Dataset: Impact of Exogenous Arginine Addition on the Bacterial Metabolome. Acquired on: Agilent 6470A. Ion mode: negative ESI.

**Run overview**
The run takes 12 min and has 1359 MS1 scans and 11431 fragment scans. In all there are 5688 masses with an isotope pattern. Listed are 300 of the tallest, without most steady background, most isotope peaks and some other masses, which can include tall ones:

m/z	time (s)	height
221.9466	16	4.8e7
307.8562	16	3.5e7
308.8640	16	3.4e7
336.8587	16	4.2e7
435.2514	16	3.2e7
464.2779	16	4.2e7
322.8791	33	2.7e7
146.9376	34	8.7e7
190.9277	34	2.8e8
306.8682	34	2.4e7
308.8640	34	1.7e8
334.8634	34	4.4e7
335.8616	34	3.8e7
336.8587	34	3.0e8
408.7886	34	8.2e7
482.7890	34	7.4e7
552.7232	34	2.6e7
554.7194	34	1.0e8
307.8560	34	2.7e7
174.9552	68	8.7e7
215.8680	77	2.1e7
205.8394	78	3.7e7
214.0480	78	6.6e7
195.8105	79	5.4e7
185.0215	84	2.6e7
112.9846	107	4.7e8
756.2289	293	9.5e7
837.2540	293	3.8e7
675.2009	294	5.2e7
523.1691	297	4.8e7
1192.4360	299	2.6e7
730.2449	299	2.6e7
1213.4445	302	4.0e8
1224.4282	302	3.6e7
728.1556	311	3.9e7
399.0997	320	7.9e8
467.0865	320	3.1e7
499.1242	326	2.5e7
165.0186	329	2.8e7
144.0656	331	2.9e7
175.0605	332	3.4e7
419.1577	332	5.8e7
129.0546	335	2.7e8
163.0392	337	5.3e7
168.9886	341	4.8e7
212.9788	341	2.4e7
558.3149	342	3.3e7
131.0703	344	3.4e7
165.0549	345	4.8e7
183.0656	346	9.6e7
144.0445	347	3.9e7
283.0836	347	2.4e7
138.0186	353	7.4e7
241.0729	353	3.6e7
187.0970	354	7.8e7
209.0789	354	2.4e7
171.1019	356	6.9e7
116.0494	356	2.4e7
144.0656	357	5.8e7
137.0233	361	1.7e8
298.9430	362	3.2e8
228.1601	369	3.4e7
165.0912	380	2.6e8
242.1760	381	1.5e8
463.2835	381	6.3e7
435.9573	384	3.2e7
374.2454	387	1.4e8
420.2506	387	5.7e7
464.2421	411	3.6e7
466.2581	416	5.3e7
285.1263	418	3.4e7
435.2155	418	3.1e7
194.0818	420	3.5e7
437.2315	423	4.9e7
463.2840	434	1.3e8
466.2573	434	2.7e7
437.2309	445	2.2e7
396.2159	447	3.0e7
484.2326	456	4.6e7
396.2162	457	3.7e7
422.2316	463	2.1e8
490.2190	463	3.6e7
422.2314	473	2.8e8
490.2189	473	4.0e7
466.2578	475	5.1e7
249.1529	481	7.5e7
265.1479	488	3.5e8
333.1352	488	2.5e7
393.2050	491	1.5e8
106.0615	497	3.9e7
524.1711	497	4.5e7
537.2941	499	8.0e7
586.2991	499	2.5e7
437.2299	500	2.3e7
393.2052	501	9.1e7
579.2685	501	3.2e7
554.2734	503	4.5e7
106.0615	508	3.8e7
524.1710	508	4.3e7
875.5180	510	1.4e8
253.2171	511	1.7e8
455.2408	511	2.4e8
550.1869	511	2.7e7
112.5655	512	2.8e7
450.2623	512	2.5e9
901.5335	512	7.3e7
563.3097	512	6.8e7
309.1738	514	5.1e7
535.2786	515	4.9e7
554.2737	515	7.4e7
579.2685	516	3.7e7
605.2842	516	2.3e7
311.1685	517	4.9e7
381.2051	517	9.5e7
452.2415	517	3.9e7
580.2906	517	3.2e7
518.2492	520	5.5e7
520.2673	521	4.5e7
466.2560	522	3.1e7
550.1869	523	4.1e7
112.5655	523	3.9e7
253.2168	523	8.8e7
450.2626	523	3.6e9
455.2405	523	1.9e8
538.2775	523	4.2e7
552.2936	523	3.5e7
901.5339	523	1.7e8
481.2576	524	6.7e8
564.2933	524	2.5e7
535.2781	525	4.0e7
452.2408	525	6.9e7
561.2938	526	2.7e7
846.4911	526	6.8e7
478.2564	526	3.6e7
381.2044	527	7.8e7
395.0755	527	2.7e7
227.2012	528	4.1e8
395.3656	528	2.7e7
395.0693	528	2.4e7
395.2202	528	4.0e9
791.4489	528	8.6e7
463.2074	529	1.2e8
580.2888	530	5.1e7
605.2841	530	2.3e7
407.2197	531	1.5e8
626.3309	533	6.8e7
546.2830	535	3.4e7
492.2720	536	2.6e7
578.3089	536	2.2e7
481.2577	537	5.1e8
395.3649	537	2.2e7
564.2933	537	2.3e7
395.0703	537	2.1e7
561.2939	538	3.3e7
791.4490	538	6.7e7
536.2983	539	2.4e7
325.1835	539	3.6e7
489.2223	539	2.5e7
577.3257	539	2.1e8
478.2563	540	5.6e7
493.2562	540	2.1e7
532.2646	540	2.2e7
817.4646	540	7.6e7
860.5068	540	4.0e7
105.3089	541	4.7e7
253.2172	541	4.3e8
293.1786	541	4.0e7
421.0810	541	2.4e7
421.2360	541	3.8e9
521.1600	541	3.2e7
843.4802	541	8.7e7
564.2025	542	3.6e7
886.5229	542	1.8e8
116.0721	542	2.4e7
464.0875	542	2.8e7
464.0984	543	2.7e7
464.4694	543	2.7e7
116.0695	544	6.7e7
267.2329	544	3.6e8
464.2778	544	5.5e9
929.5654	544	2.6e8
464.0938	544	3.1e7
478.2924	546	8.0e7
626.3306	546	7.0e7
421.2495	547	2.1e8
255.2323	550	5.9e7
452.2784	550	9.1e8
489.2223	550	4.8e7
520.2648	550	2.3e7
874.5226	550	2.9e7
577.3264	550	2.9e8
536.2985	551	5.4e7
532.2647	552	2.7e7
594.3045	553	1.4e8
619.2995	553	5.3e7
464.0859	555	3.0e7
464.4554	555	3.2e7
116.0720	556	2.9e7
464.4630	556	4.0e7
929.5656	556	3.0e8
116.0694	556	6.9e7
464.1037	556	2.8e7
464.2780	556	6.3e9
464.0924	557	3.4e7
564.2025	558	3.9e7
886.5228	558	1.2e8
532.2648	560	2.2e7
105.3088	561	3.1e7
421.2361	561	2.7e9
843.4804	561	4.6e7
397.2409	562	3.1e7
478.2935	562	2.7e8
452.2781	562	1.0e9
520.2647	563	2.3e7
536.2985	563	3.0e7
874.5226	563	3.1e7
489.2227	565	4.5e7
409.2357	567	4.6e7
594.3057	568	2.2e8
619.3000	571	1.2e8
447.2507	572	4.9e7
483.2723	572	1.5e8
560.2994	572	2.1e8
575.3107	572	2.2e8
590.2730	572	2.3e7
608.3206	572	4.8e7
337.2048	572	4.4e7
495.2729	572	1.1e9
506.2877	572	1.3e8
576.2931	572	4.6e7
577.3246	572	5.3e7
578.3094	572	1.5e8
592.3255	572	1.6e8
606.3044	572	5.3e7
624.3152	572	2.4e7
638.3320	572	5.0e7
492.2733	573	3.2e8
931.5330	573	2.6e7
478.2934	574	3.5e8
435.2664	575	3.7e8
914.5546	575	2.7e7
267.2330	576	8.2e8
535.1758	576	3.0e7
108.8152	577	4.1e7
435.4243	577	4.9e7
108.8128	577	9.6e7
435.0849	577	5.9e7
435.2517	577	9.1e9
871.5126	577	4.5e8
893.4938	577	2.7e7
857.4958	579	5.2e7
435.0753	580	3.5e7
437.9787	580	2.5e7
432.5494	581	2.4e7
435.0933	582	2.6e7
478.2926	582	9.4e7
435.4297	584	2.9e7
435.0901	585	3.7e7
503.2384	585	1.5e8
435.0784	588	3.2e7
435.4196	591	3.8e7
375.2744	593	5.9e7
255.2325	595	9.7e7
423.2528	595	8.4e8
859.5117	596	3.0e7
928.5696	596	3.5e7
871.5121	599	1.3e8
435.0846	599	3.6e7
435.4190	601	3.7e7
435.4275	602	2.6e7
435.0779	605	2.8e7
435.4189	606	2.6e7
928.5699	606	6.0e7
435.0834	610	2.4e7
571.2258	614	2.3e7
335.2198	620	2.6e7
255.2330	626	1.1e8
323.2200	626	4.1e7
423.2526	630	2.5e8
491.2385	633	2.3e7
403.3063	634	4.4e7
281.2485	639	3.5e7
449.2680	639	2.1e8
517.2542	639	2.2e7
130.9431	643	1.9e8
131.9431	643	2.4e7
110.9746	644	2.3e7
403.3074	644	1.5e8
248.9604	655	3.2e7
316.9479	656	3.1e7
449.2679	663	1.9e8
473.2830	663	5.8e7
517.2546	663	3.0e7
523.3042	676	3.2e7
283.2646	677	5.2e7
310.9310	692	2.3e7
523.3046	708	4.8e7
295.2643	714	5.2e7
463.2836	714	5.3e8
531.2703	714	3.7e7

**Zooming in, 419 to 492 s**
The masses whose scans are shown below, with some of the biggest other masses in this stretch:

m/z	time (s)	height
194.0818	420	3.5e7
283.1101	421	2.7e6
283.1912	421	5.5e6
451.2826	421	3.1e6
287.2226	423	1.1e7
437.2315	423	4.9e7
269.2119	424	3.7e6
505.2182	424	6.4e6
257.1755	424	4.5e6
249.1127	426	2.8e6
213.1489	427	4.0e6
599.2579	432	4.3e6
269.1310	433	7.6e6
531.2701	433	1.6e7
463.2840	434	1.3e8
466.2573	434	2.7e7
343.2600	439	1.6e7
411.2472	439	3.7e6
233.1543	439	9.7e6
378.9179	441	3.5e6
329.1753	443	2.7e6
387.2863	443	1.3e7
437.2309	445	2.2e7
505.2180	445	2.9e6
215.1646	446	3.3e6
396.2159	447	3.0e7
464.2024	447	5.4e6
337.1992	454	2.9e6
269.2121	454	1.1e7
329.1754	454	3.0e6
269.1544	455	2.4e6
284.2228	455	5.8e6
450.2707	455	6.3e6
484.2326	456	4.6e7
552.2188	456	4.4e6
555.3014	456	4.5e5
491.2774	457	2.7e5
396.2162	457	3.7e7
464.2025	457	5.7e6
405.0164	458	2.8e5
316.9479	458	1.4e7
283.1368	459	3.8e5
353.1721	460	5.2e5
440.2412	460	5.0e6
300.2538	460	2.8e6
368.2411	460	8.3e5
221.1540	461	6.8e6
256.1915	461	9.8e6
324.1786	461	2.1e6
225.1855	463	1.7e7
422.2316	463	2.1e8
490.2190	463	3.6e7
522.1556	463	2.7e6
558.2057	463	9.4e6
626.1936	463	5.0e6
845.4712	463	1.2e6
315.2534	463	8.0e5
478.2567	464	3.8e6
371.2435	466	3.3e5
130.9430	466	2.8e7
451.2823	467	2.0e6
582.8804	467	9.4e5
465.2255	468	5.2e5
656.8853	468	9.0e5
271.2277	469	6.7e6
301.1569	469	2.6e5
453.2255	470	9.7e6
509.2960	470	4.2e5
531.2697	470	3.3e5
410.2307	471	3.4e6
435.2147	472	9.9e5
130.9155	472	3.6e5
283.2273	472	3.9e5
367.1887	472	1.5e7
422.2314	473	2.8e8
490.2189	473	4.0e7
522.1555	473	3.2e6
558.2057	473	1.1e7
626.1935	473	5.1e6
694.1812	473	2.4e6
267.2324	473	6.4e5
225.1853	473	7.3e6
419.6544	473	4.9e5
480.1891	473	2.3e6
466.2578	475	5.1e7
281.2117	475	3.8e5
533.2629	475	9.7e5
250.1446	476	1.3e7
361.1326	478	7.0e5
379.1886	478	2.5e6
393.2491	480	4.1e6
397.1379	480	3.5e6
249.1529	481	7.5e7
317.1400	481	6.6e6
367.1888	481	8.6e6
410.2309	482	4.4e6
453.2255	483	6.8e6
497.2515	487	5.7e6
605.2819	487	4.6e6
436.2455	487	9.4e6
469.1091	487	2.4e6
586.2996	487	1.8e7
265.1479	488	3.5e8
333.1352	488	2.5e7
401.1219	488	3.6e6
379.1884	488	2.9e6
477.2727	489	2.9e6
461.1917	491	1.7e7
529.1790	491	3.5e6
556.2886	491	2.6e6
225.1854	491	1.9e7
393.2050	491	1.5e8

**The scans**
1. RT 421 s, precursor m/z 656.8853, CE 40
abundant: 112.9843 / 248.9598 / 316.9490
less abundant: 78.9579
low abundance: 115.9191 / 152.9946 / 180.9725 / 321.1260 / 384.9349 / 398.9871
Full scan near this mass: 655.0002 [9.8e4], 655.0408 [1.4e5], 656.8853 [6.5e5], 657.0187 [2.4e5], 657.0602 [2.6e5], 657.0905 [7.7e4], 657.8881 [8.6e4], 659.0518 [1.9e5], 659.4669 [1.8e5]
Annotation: Likely inorganic or metal-containing ion. (p = 0.80)

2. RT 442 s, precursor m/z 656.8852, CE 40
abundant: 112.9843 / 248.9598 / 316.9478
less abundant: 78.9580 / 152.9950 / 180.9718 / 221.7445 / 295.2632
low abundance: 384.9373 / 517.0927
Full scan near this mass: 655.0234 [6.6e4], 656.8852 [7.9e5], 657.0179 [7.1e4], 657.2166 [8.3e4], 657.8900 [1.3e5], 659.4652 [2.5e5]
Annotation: Likely inorganic or metal-containing ion. (p = 0.80)

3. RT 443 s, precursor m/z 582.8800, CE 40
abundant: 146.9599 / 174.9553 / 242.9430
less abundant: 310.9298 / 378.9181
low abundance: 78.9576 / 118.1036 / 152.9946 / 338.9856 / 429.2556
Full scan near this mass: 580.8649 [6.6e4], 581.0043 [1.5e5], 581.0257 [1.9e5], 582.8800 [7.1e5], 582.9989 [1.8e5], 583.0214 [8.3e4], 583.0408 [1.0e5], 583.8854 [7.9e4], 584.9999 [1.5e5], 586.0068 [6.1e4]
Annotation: Likely inorganic or metal-containing ion. (p = 0.80)

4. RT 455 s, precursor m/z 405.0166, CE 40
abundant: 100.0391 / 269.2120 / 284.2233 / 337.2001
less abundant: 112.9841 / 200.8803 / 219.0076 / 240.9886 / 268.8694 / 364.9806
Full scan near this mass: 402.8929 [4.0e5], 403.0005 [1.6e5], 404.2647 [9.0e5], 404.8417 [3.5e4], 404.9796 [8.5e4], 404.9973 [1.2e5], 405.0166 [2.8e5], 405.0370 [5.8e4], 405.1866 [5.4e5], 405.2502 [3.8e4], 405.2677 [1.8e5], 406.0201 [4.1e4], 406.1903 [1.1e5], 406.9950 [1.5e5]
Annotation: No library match. No formula scored well. The spectrum may be mixed.

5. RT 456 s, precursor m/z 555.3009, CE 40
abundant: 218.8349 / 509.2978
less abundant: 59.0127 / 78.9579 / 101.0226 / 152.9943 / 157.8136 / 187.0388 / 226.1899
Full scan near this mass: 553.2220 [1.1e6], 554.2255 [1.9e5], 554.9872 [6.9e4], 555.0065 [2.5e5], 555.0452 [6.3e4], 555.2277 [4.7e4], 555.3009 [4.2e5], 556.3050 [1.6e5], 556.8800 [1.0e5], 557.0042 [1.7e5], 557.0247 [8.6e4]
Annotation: The ion is C25H47O13-. Much of the strong signal is not assigned to this ion. The spectrum may be mixed.

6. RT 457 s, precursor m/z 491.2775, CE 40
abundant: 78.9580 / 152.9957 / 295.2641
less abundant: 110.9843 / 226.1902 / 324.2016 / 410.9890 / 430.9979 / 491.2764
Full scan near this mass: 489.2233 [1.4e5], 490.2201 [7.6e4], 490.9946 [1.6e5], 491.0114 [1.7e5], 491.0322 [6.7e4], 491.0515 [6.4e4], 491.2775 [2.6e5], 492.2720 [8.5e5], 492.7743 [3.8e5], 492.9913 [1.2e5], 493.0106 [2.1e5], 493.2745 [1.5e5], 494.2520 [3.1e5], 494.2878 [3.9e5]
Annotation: A weak lead: PA 21:1, C24H45O8P, [M-H]-. (p = 0.69) The spectrum may be mixed.
Assigned peaks: 78.9580 = O3P-; 110.9843 = CH4O4P-; 152.9957 = C3H6O5P-; 295.2641 = C19H35O2-; 491.2764 = precursor

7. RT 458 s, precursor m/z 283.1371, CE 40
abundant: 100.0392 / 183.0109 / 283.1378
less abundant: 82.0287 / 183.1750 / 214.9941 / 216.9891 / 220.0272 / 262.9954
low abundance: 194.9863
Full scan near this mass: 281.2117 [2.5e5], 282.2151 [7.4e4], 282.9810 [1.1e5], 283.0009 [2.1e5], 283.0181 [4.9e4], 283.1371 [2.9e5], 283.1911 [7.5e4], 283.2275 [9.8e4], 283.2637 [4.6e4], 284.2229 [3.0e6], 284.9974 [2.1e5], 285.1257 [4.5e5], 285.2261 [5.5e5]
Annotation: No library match. No formula scored well. The spectrum may be mixed.

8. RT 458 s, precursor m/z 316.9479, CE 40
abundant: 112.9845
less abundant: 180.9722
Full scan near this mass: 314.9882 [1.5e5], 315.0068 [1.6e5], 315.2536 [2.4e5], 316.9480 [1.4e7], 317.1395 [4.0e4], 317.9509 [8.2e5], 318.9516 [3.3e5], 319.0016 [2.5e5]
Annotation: Reads as salt cluster ion (C5HO6F6Na2-). (p = 0.95)

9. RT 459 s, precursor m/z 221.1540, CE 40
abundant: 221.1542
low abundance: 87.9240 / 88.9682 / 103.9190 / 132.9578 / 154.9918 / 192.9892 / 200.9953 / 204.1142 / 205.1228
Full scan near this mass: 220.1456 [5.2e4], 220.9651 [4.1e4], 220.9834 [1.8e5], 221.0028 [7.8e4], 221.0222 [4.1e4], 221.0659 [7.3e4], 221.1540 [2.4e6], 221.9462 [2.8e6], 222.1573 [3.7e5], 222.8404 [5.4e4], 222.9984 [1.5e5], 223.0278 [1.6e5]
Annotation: Ion C14H21O2-, likely [M-H]- of C14H22O2; structure open.

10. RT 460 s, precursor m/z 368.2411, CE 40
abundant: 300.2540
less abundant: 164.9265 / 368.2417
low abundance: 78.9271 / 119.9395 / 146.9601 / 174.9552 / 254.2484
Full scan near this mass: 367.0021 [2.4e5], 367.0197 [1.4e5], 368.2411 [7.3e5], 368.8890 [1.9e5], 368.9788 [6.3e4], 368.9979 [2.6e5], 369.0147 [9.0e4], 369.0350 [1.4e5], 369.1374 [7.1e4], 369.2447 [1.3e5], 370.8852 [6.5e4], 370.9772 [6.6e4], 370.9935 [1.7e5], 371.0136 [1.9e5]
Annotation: Tentative composition C18H35NNaO5-. This ion alone may not settle the call. (p = 0.66).
Assigned peaks: 254.2484 = C16H32NO-; 300.2540 = C17H34NO3- loss of CHNaO2; 368.2417 = precursor

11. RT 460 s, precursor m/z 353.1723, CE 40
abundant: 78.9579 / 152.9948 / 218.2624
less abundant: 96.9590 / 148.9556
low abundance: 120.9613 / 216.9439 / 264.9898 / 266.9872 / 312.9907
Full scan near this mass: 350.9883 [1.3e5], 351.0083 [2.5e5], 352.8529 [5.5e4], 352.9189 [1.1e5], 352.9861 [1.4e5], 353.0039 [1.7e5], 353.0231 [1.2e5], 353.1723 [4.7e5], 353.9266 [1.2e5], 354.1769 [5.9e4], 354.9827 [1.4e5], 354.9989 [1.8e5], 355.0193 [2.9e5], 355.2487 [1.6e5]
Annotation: A weak lead: LPA 12:0, C15H31O7P, [M-H]-. (p = 0.60) The spectrum may be mixed.
Assigned peaks: 78.9579 = O3P-; 152.9948 = C3H6O5P-

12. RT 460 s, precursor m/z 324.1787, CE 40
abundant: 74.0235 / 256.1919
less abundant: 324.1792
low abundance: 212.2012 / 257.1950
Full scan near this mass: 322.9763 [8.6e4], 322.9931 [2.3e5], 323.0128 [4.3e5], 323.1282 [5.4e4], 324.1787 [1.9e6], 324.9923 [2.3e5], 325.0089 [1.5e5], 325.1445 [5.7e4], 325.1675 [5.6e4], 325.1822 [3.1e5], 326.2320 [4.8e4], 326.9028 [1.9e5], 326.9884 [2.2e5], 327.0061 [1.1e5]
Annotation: Likely N-Lauroylglycine, CCCCCCCCCCCC(=O)NCC(=O)O or a close isomer (C14H27NO3, [M-H+HCOONa]-). This ion alone may not settle the call. (p = 0.76).
Assigned peaks: 74.0235 = C2H4NO2-; 212.2012 = C13H26NO-; 324.1792 = precursor

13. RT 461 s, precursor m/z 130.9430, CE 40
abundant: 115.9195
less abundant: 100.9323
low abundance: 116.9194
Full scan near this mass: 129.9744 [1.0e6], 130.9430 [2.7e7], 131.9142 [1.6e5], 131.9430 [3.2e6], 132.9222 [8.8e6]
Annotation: Likely inorganic or metal-containing ion. (p = 0.80)

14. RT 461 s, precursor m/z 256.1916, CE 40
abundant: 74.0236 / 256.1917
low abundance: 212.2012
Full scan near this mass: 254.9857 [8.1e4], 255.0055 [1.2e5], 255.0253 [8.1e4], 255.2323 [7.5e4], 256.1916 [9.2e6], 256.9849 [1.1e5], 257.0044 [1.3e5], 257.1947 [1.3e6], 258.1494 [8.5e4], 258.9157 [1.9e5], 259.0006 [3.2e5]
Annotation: Appears at about the same time as scan 12, and together they fit one molecule, C14H27NO3, as [M-H+HCOONa]- there and [M-H]- here. [M-H]- of C14H27NO3: N-Lauroylglycine, CCCCCCCCCCCC(=O)NCC(=O)O, or an isomer much like it. (p = 0.94). Class: Carboxylic acids and derivatives.
Assigned peaks: 74.0236 = C2H4NO2-; 212.2012 = C13H26NO- loss of CO2; 256.1917 = precursor

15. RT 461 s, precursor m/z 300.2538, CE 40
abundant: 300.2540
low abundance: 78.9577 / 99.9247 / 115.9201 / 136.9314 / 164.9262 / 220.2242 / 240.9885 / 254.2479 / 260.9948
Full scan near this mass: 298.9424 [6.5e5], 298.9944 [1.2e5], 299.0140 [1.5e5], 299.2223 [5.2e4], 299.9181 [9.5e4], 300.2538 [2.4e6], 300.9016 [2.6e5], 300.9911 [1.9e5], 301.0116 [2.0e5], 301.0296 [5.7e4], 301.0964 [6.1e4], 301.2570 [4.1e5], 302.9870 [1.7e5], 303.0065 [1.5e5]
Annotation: Tentative composition C17H34NO3-. This scan alone may not settle the call.

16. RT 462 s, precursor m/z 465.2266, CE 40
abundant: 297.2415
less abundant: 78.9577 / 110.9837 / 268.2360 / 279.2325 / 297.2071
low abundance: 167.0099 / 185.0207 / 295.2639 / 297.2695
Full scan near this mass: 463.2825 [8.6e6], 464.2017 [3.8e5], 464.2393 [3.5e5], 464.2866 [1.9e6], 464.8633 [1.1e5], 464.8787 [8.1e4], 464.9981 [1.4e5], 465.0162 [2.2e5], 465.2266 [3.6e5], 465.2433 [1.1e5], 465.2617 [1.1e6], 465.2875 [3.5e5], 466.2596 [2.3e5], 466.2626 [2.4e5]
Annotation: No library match. Ranked ion formulas (unconfirmed): C21H38O9P-, score 0.56. The first would be C21H39O9P as [M-H]-. Assuming C21H38O9P-: fragment formulas: 297.2415 C18H33O3-, 297.2071 C17H29O4-, 295.2639 C19H35O2-, 279.2325 C18H31O2-, 185.0207 C4H10O6P-, 167.0099 C4H8O5P-, 110.9837 CH4O4P-, 78.9577 O3P-. The spectrum may be mixed.

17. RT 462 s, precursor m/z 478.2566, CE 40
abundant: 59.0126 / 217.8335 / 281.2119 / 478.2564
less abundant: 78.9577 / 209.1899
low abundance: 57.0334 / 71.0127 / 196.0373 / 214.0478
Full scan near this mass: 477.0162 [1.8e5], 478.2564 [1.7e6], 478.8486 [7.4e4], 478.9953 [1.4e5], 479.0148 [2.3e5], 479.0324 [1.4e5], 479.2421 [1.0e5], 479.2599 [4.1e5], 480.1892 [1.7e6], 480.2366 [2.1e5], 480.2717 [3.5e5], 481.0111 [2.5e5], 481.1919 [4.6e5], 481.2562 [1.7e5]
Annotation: Ion C22H41NO8P-, likely [M-H]- of C22H42NO8P; structure open. (p = 0.79).
Assigned peaks: 57.0334 = C3H5O-; 59.0126 = C2H3O2-; 71.0127 = C3H3O2-; 78.9577 = O3P-; 196.0373 = C5H11NO5P-; 209.1899 = C14H25O-; 214.0478 = C5H13NO6P-; 281.2119 = C17H29O3-; 478.2564 = precursor
Possible structures for C22H42NO8P [M-H]- (probability): 49% CCCCCC=CCCCCCCCC(=O)NCCOP(=O)(O)OCC(O)COC(C)=O; 51% not listed

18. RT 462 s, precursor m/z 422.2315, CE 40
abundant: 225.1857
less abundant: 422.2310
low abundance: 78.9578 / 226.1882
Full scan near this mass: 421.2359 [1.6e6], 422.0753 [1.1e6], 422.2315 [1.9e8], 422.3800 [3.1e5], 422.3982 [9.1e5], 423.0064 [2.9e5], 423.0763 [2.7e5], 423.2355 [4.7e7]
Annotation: Lipid: LPE 14:1 (C19H38NO7P, [M-H]-).
Assigned peaks: 225.1857 = C14H25O2-; 422.2310 = precursor

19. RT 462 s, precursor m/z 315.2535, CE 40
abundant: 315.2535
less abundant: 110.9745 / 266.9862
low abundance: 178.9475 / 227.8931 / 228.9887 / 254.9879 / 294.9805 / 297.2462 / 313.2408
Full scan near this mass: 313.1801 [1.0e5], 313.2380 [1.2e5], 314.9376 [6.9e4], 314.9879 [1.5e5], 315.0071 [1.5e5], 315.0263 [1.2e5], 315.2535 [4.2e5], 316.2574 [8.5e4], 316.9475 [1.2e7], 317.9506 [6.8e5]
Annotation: Tentative composition C18H35O4-. The spectrum may be mixed.

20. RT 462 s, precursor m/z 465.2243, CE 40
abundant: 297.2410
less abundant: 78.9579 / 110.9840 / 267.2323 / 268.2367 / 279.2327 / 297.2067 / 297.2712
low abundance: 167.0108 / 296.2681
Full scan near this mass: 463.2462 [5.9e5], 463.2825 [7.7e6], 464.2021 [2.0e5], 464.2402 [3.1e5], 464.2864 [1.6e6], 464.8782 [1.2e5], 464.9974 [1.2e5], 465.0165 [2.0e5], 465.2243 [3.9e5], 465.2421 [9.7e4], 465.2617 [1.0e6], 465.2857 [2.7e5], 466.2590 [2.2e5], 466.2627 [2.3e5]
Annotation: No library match. Ranked ion formulas (unconfirmed): C21H38O9P-, score 0.72. The first would be C21H39O9P as [M-H]-. Assuming C21H38O9P-: peaks explained: 297.2410 C18H33O3-, 297.2067 C17H29O4-, 279.2327 C18H31O2-, 267.2323 C17H31O2-, 167.0108 C4H8O5P-, 110.9840 CH4O4P-, 78.9579 O3P-. The spectrum may be mixed.

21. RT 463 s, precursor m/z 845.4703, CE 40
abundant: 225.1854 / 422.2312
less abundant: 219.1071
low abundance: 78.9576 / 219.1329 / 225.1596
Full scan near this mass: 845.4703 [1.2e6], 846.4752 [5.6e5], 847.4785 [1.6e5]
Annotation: Comes out with scan 18, and together they fit one molecule, C19H38NO7P, as [M-H]- there and [2M-H]- here. The ion is then C38H75N2O14P2-.
Assigned peaks: 78.9576 = O3P-; 219.1329 = C9H19N2O4-; 225.1854 = C14H25O2-

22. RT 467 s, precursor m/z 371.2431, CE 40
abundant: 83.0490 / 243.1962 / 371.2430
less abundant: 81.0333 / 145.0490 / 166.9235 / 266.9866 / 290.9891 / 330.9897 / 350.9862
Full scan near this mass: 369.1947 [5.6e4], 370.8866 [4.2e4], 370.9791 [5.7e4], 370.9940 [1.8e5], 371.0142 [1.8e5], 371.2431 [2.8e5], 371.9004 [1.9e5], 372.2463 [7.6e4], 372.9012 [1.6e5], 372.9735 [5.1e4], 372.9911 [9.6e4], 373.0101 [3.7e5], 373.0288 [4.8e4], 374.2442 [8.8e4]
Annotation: Tentative composition C20H35O6-. (p = 0.65) The spectrum may be mixed.
Assigned peaks: 81.0333 = C5H5O-; 83.0490 = C5H7O-; 145.0490 = C6H9O4-; 243.1962 = C14H27O3-; 371.2430 = precursor
Possible structures for C20H36O6 [M-H]- (probability): 20% CC(C)CCCCCC(=O)OCC(C)(C)COC(=O)CCCCC(=O)O; 10% 6-(2-dodecanoyloxyethoxy)-6-oxohexanoic acid, CCCCCCCCCCCC(=O)OCCOC(=O)CCCCC(=O)O; 70% not listed

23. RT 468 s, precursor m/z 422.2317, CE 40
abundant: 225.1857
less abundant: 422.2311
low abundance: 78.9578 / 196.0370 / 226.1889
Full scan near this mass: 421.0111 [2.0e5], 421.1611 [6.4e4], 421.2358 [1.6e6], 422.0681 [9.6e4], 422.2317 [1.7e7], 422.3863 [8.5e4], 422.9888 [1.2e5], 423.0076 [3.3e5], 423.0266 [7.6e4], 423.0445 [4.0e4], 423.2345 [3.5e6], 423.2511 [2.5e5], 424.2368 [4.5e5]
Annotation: [M-H]- of LPE 14:1, C19H38NO7P (rule-based lipid annotation).
Assigned peaks: 78.9578 = O3P-; 225.1857 = C14H25O2-; 422.2311 = precursor

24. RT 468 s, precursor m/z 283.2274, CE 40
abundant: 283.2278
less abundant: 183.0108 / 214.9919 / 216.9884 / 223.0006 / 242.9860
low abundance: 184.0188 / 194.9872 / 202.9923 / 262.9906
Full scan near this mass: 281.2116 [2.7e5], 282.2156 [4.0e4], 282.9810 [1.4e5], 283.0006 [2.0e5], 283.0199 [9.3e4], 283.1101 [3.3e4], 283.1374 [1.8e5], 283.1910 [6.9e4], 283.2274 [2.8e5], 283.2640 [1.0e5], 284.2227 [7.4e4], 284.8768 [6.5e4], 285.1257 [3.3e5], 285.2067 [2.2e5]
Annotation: Tentative composition C17H31O3-. Possibly formed in the source. The spectrum may be mixed.

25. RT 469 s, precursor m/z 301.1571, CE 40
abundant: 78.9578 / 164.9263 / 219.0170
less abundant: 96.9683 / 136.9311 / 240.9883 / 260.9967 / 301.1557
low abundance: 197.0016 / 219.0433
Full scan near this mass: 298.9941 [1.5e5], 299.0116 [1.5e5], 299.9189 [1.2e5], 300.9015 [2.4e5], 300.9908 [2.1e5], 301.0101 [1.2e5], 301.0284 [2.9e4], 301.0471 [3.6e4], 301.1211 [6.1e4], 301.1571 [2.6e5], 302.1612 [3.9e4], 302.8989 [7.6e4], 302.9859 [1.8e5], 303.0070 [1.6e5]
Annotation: Ion C15H26O4P-, likely [M-H]- of C15H27O4P; structure open. (p = 0.95).
Assigned peaks: 78.9578 = O3P-; 96.9683 = H2O4P-; 301.1557 = precursor
Possible structures for C15H27O4P [M-H]- (probability): 8% farnesyl monophosphate, CC(C)=CCCC(C)=CCCC(C)=CCOP(=O)(O)O; 3% CC1=C(COP(=O)(O)O)C2(C)CCCC(C)(C)C2CC1; 89% not listed

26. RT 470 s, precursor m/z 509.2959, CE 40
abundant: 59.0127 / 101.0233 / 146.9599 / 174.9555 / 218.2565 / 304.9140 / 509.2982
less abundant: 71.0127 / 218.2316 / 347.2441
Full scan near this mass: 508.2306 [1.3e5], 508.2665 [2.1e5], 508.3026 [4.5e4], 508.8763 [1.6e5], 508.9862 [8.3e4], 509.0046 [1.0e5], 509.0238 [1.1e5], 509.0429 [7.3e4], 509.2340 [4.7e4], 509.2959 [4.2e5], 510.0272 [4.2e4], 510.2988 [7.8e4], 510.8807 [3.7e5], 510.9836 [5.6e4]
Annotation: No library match. No formula scored well. The spectrum may be mixed.

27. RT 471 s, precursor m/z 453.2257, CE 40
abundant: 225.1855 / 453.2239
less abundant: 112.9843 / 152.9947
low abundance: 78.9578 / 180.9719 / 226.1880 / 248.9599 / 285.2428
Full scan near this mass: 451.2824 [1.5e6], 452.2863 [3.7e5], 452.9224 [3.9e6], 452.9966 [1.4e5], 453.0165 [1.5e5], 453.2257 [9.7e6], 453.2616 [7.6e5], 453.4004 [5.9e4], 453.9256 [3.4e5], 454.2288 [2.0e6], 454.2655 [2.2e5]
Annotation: [M-H]- of LPG 14:1, C20H39O9P (rule-based lipid annotation). Double-bond position and branching are not determined.
Assigned peaks: 78.9578 = O3P-; 152.9947 = C3H6O5P-; 225.1855 = C14H25O2-; 285.2428 = C17H33O3-; 453.2239 = precursor

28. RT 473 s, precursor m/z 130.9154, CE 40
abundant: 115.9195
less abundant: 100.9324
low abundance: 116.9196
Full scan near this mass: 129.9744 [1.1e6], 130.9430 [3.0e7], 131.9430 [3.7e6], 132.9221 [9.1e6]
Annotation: Likely inorganic or metal-containing ion. (p = 0.80) The spectrum may be mixed.

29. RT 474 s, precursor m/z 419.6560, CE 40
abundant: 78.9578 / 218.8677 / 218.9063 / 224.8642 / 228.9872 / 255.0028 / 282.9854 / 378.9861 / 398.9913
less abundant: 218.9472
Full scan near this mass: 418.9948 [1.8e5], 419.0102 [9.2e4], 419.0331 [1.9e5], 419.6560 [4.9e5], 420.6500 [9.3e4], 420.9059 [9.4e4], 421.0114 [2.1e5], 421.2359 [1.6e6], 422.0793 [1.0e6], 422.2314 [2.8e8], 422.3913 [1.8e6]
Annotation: Likely inorganic or metal-containing ion. (p = 0.65)

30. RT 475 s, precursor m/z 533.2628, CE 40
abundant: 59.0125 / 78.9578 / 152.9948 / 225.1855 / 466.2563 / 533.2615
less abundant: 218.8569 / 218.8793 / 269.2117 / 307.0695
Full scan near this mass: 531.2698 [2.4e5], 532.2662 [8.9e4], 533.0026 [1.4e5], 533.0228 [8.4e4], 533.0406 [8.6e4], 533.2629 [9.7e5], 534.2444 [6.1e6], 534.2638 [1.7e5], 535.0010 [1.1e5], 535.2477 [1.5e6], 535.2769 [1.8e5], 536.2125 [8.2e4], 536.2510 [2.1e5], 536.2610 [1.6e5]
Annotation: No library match. Ranked ion formulas (unconfirmed): C24H42N2O9P-, score 0.11.

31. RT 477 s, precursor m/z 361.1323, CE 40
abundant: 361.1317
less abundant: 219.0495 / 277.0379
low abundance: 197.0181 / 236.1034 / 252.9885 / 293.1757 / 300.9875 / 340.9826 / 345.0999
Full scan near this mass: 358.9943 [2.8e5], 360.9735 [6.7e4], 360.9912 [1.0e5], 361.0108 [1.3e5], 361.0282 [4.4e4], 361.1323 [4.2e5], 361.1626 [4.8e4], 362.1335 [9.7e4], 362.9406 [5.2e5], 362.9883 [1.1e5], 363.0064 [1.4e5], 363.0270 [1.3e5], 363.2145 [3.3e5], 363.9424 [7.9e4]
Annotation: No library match. Ranked ion formulas (unconfirmed): C16H25O7S-, score 0.16.

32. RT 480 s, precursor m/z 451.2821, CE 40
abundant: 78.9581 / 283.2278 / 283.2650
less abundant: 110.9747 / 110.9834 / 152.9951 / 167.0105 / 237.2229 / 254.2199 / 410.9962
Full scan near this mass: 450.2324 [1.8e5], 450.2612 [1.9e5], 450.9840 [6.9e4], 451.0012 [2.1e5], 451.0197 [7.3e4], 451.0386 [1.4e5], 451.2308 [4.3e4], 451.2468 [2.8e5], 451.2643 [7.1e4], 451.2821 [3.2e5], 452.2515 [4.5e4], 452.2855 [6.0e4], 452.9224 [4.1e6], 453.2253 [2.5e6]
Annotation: The ion is C22H44O7P-. This scan alone may not settle the call. The spectrum may be mixed.

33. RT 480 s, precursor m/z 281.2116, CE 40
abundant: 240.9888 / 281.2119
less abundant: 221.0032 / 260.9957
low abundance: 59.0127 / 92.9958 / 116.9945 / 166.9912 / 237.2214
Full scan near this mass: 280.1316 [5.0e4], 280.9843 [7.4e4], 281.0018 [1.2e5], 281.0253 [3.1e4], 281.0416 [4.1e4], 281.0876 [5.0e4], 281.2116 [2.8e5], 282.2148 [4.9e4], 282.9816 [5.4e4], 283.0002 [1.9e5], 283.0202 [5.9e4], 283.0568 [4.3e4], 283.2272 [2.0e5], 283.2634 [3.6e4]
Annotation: Tentative composition C17H29O3-. The spectrum may be mixed.

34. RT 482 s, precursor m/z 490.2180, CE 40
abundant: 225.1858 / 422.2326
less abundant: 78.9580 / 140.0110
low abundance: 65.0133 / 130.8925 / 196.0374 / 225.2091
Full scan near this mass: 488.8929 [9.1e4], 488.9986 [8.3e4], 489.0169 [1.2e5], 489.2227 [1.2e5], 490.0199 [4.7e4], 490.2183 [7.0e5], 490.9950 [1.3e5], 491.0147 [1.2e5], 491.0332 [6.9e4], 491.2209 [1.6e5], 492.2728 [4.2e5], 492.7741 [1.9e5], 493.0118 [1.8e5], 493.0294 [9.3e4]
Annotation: This mass peaks at the same time as that of scan 23, and together they fit one molecule, C19H38NO7P, as [M-H]- there and [M-H+HCOONa]- here. A weak lead: LPE 14:1, C19H38NO7P, [M-H+HCOONa]-. This ion alone may not settle the call. (p = 0.69).
Assigned peaks: 78.9580 = O3P-; 225.1858 = C14H25O2-

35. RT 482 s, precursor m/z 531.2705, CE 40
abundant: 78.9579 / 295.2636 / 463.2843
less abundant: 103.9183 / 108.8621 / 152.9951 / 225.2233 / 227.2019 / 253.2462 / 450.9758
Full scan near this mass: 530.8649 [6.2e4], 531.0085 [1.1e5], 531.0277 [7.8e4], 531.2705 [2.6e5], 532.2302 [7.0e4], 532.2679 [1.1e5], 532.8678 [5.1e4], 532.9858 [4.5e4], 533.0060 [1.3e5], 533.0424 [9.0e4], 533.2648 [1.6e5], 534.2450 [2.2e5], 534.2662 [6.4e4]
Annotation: Tentative composition C24H45NaO9P-. This ion alone may not settle the call. (p = 0.86).
Assigned peaks: 78.9579 = O3P-; 295.2636 = C19H35O2-

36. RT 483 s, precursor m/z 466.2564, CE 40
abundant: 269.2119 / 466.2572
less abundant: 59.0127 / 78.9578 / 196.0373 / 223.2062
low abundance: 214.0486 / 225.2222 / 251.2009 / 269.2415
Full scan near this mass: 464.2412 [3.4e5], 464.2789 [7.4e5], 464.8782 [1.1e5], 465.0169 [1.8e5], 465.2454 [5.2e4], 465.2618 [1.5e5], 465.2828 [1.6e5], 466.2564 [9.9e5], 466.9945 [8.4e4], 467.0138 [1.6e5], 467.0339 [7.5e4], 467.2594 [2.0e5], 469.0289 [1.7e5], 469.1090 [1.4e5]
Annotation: Ion C21H41NO8P-, likely [M-H]- of C21H42NO8P; structure open. (p = 0.95).
Assigned peaks: 59.0127 = C2H3O2-; 78.9578 = O3P-; 196.0373 = C5H11NO5P-; 214.0486 = C12H8NO3-; 223.2062 = C15H27O-; 225.2222 = C15H29O-; 251.2009 = C16H27O2-; 269.2119 = C16H29O3-; 466.2572 = precursor

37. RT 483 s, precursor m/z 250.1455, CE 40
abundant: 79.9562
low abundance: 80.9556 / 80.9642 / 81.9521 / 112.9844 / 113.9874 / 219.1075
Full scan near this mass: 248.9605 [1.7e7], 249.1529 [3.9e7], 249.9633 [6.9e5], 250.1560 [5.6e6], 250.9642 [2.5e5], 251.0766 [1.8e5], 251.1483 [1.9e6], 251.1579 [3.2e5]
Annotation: Likely inorganic or metal-containing ion. (p = 0.80) The spectrum may be mixed.

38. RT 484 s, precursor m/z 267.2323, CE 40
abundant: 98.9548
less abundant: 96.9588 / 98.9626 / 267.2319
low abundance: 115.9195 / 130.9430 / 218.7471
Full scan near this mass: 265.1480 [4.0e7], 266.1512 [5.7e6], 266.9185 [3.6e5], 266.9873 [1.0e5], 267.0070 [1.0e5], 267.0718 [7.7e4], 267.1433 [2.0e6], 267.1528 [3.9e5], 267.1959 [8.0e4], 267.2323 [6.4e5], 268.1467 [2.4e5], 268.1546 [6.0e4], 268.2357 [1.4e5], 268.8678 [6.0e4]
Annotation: The ion is C17H31O2-. This scan alone may not settle the call. The spectrum may be mixed.

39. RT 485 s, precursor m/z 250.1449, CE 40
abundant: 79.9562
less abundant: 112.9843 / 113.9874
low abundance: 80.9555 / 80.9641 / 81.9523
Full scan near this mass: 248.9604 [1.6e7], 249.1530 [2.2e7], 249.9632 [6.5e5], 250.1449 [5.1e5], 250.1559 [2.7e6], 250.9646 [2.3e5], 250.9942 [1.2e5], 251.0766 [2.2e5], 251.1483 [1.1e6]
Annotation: Likely inorganic or metal-containing ion. (p = 0.80) The spectrum may be mixed.

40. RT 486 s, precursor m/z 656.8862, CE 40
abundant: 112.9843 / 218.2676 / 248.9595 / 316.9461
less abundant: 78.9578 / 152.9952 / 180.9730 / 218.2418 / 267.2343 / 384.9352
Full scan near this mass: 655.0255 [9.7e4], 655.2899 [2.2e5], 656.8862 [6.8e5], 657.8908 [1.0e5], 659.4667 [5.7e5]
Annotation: Likely inorganic or metal-containing ion. (p = 0.80)

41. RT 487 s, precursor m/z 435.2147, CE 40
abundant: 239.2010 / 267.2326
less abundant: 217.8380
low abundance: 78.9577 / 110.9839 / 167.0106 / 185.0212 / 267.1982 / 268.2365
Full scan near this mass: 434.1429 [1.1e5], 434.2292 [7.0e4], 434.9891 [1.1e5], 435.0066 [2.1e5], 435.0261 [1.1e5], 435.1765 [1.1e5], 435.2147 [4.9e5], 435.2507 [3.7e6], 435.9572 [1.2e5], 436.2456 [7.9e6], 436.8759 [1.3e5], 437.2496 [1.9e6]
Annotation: A weak lead: LPG 14:1, C20H39O9P, [M-H-H2O]-. This ion alone may not settle the call. (p = 0.53) The spectrum may be mixed.
Assigned peaks: 78.9577 = O3P-; 110.9839 = CH4O4P-; 167.0106 = C4H8O5P-; 185.0212 = C4H10O6P-; 239.2010 = C15H27O2-; 267.2326 = C17H31O2-

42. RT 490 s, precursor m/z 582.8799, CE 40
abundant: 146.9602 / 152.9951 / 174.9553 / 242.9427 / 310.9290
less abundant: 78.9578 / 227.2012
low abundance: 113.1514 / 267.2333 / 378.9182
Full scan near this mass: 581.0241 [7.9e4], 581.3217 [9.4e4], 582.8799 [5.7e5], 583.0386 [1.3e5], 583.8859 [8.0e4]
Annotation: Likely inorganic or metal-containing ion. (p = 0.80)

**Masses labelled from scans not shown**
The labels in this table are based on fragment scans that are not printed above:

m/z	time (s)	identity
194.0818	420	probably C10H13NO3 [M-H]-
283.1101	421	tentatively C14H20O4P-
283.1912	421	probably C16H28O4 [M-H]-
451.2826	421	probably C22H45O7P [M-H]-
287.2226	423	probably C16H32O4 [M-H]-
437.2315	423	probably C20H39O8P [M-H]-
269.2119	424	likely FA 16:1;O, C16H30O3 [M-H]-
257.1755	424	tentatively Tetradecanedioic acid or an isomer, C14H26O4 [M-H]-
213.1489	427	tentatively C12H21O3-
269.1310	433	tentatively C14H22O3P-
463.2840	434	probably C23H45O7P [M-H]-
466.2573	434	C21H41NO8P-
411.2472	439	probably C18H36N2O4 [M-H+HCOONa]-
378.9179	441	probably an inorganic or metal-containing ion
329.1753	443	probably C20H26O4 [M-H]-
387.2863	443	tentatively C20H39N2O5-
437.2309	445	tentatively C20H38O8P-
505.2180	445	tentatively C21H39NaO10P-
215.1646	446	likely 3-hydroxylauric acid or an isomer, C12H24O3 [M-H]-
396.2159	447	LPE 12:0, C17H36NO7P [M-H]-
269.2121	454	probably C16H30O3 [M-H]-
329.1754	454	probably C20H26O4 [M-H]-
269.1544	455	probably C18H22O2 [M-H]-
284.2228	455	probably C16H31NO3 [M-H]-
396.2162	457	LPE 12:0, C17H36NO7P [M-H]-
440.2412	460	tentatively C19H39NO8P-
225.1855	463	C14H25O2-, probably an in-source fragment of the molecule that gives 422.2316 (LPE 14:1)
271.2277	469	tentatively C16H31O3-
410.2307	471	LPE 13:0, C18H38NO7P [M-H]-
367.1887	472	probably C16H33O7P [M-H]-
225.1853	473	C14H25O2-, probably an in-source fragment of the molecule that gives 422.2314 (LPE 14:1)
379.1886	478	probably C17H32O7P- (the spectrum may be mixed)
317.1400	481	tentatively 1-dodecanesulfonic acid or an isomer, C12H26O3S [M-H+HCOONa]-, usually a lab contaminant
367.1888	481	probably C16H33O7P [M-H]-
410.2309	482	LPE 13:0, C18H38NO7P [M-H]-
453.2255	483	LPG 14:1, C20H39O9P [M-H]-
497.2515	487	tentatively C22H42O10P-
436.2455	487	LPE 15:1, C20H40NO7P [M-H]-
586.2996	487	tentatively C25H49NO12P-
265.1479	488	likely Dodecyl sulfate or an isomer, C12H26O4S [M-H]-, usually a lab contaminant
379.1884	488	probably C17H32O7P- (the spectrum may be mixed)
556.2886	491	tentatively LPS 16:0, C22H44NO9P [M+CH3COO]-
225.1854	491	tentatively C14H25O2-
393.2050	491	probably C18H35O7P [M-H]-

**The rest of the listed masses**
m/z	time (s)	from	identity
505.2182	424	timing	probably [M-H+HCOONa]- of the molecule that gives 437.2315 (C20H39O8P)
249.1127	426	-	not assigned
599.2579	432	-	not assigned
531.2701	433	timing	probably [M-H+HCOONa]- of the molecule that gives 463.2840 (C23H45O7P)
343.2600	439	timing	probably [M-H]- of the molecule that gives 411.2472 (C18H36N2O4)
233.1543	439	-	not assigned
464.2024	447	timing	probably [M-H+HCOONa]- of the molecule that gives 396.2159 (LPE 12:0)
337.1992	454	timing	probably [M-H+HCOONa]- of the molecule that gives 269.2121 (C16H30O3)
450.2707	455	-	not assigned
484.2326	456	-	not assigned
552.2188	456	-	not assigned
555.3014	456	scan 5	probably C25H47O13- (the spectrum may be mixed)
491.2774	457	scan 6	tentatively PA 21:1, C24H45O8P [M-H]- (the spectrum may be mixed)
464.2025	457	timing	probably [M-H+HCOONa]- of the molecule that gives 396.2162 (LPE 12:0)
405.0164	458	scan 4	not assigned
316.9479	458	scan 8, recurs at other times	probably a salt cluster ion (perhaps background, or a peak's tail)
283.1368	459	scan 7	not assigned
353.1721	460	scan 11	tentatively LPA 12:0, C15H31O7P [M-H]- (the spectrum may be mixed)
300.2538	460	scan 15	tentatively C17H34NO3-
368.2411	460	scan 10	tentatively C18H35NNaO5-
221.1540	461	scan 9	probably C14H22O2 [M-H]-
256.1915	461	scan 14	N-Lauroylglycine or an isomer, C14H27NO3 [M-H]-
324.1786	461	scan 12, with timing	probably [M-H+HCOONa]- of the molecule that gives 256.1915 (N-Lauroylglycine or an isomer)
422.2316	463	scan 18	LPE 14:1, C19H38NO7P [M-H]-
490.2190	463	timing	probably [M-H+HCOONa]- of the molecule that gives 422.2316 (LPE 14:1)
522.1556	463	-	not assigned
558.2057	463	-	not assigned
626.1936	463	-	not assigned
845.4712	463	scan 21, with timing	probably [2M-H]- of the molecule that gives 422.2316 (LPE 14:1)
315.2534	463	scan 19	tentatively C18H35O4- (the spectrum may be mixed)
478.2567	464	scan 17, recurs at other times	probably C22H42NO8P [M-H]- (perhaps background, or a peak's tail)
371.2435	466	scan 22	tentatively C20H35O6- (the spectrum may be mixed)
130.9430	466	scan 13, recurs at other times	probably an inorganic or metal-containing ion (perhaps background, or a peak's tail)
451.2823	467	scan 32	probably C22H44O7P- (the spectrum may be mixed)
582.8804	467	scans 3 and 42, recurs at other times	probably an inorganic or metal-containing ion (perhaps background, or a peak's tail)
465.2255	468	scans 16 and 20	not assigned
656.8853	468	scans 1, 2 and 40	probably an inorganic or metal-containing ion
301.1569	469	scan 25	probably C15H27O4P [M-H]-
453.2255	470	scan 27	LPG 14:1, C20H39O9P [M-H]-
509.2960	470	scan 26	not assigned
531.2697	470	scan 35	tentatively C24H45NaO9P-
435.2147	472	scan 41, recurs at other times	tentatively LPG 14:1, C20H39O9P [M-H-H2O]- (the spectrum may be mixed) (perhaps background, or a peak's tail)
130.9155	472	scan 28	probably an inorganic or metal-containing ion
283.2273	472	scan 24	tentatively C17H31O3- (the spectrum may be mixed)
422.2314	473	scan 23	LPE 14:1, C19H38NO7P [M-H]-
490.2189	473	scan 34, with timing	probably [M-H+HCOONa]- of the molecule that gives 422.2314 (LPE 14:1)
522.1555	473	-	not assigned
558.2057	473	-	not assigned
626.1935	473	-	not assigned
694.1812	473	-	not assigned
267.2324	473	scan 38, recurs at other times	probably C17H31O2- (the spectrum may be mixed) (perhaps background, or a peak's tail)
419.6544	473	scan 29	probably an inorganic or metal-containing ion
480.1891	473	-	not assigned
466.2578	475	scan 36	probably C21H42NO8P [M-H]-
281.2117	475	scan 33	tentatively C17H29O3- (the spectrum may be mixed)
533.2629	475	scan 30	not assigned
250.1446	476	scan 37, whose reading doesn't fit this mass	not assigned
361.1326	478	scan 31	not assigned
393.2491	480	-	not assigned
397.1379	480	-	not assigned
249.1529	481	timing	probably [M-H]- of the molecule that gives 317.1400 (tentatively 1-dodecanesulfonic acid or an isomer), usually a lab contaminant
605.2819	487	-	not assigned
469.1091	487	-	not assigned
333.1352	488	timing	probably [M-H+HCOONa]- of the molecule that gives 265.1479 (likely Dodecyl sulfate or an isomer), usually a lab contaminant
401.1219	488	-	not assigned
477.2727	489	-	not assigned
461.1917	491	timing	probably [M-H+HCOONa]- of the molecule that gives 393.2050 (C18H35O7P)
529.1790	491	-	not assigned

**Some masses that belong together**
- At 423 s, 2 masses probably come from one molecule, C20H39O8P: 437.2315 [M-H]- and 505.2182 [M-H+HCOONa]-.
- At 434 s, 2 masses probably come from one molecule, C23H45O7P: 463.2840 [M-H]- and 531.2701 [M-H+HCOONa]-.
- At 439 s, 2 masses probably come from one molecule, C18H36N2O4: 411.2472 [M-H+HCOONa]- and 343.2600 [M-H]-.
- At 447 s, 2 masses probably come from one molecule, LPE 12:0 (C17H36NO7P): 396.2159 [M-H]- and 464.2024 [M-H+HCOONa]-.
- At 454 s, 2 masses probably come from one molecule, C16H30O3: 269.2121 [M-H]- and 337.1992 [M-H+HCOONa]-.
- At 457 s, 2 masses probably come from one molecule, LPE 12:0 (C17H36NO7P): 396.2162 [M-H]- and 464.2025 [M-H+HCOONa]-.
- At 461 s, 2 masses probably come from one molecule, N-Lauroylglycine or an isomer (C14H27NO3): 256.1915 [M-H]- and 324.1786 [M-H+HCOONa]-.
- At 463 s, 4 masses probably come from one molecule, LPE 14:1 (C19H38NO7P): 422.2316 [M-H]-, 490.2190 [M-H+HCOONa]-, 845.4712 [2M-H]- and 225.1855 fragment.
- At 473 s, 3 masses probably come from one molecule, LPE 14:1 (C19H38NO7P): 422.2314 [M-H]-, 490.2189 [M-H+HCOONa]- and 225.1853 fragment.
- At 481 s, 2 masses probably come from one molecule, tentatively 1-dodecanesulfonic acid or an isomer (C12H26O3S), usually a lab contaminant: 317.1400 [M-H+HCOONa]- and 249.1529 [M-H]-.
- At 488 s, 2 masses probably come from one molecule, likely Dodecyl sulfate or an isomer (C12H26O4S), usually a lab contaminant: 265.1479 [M-H]- and 333.1352 [M-H+HCOONa]-.
- At 491 s, 2 masses probably come from one molecule, C18H35O7P: 393.2050 [M-H]- and 461.1917 [M-H+HCOONa]-.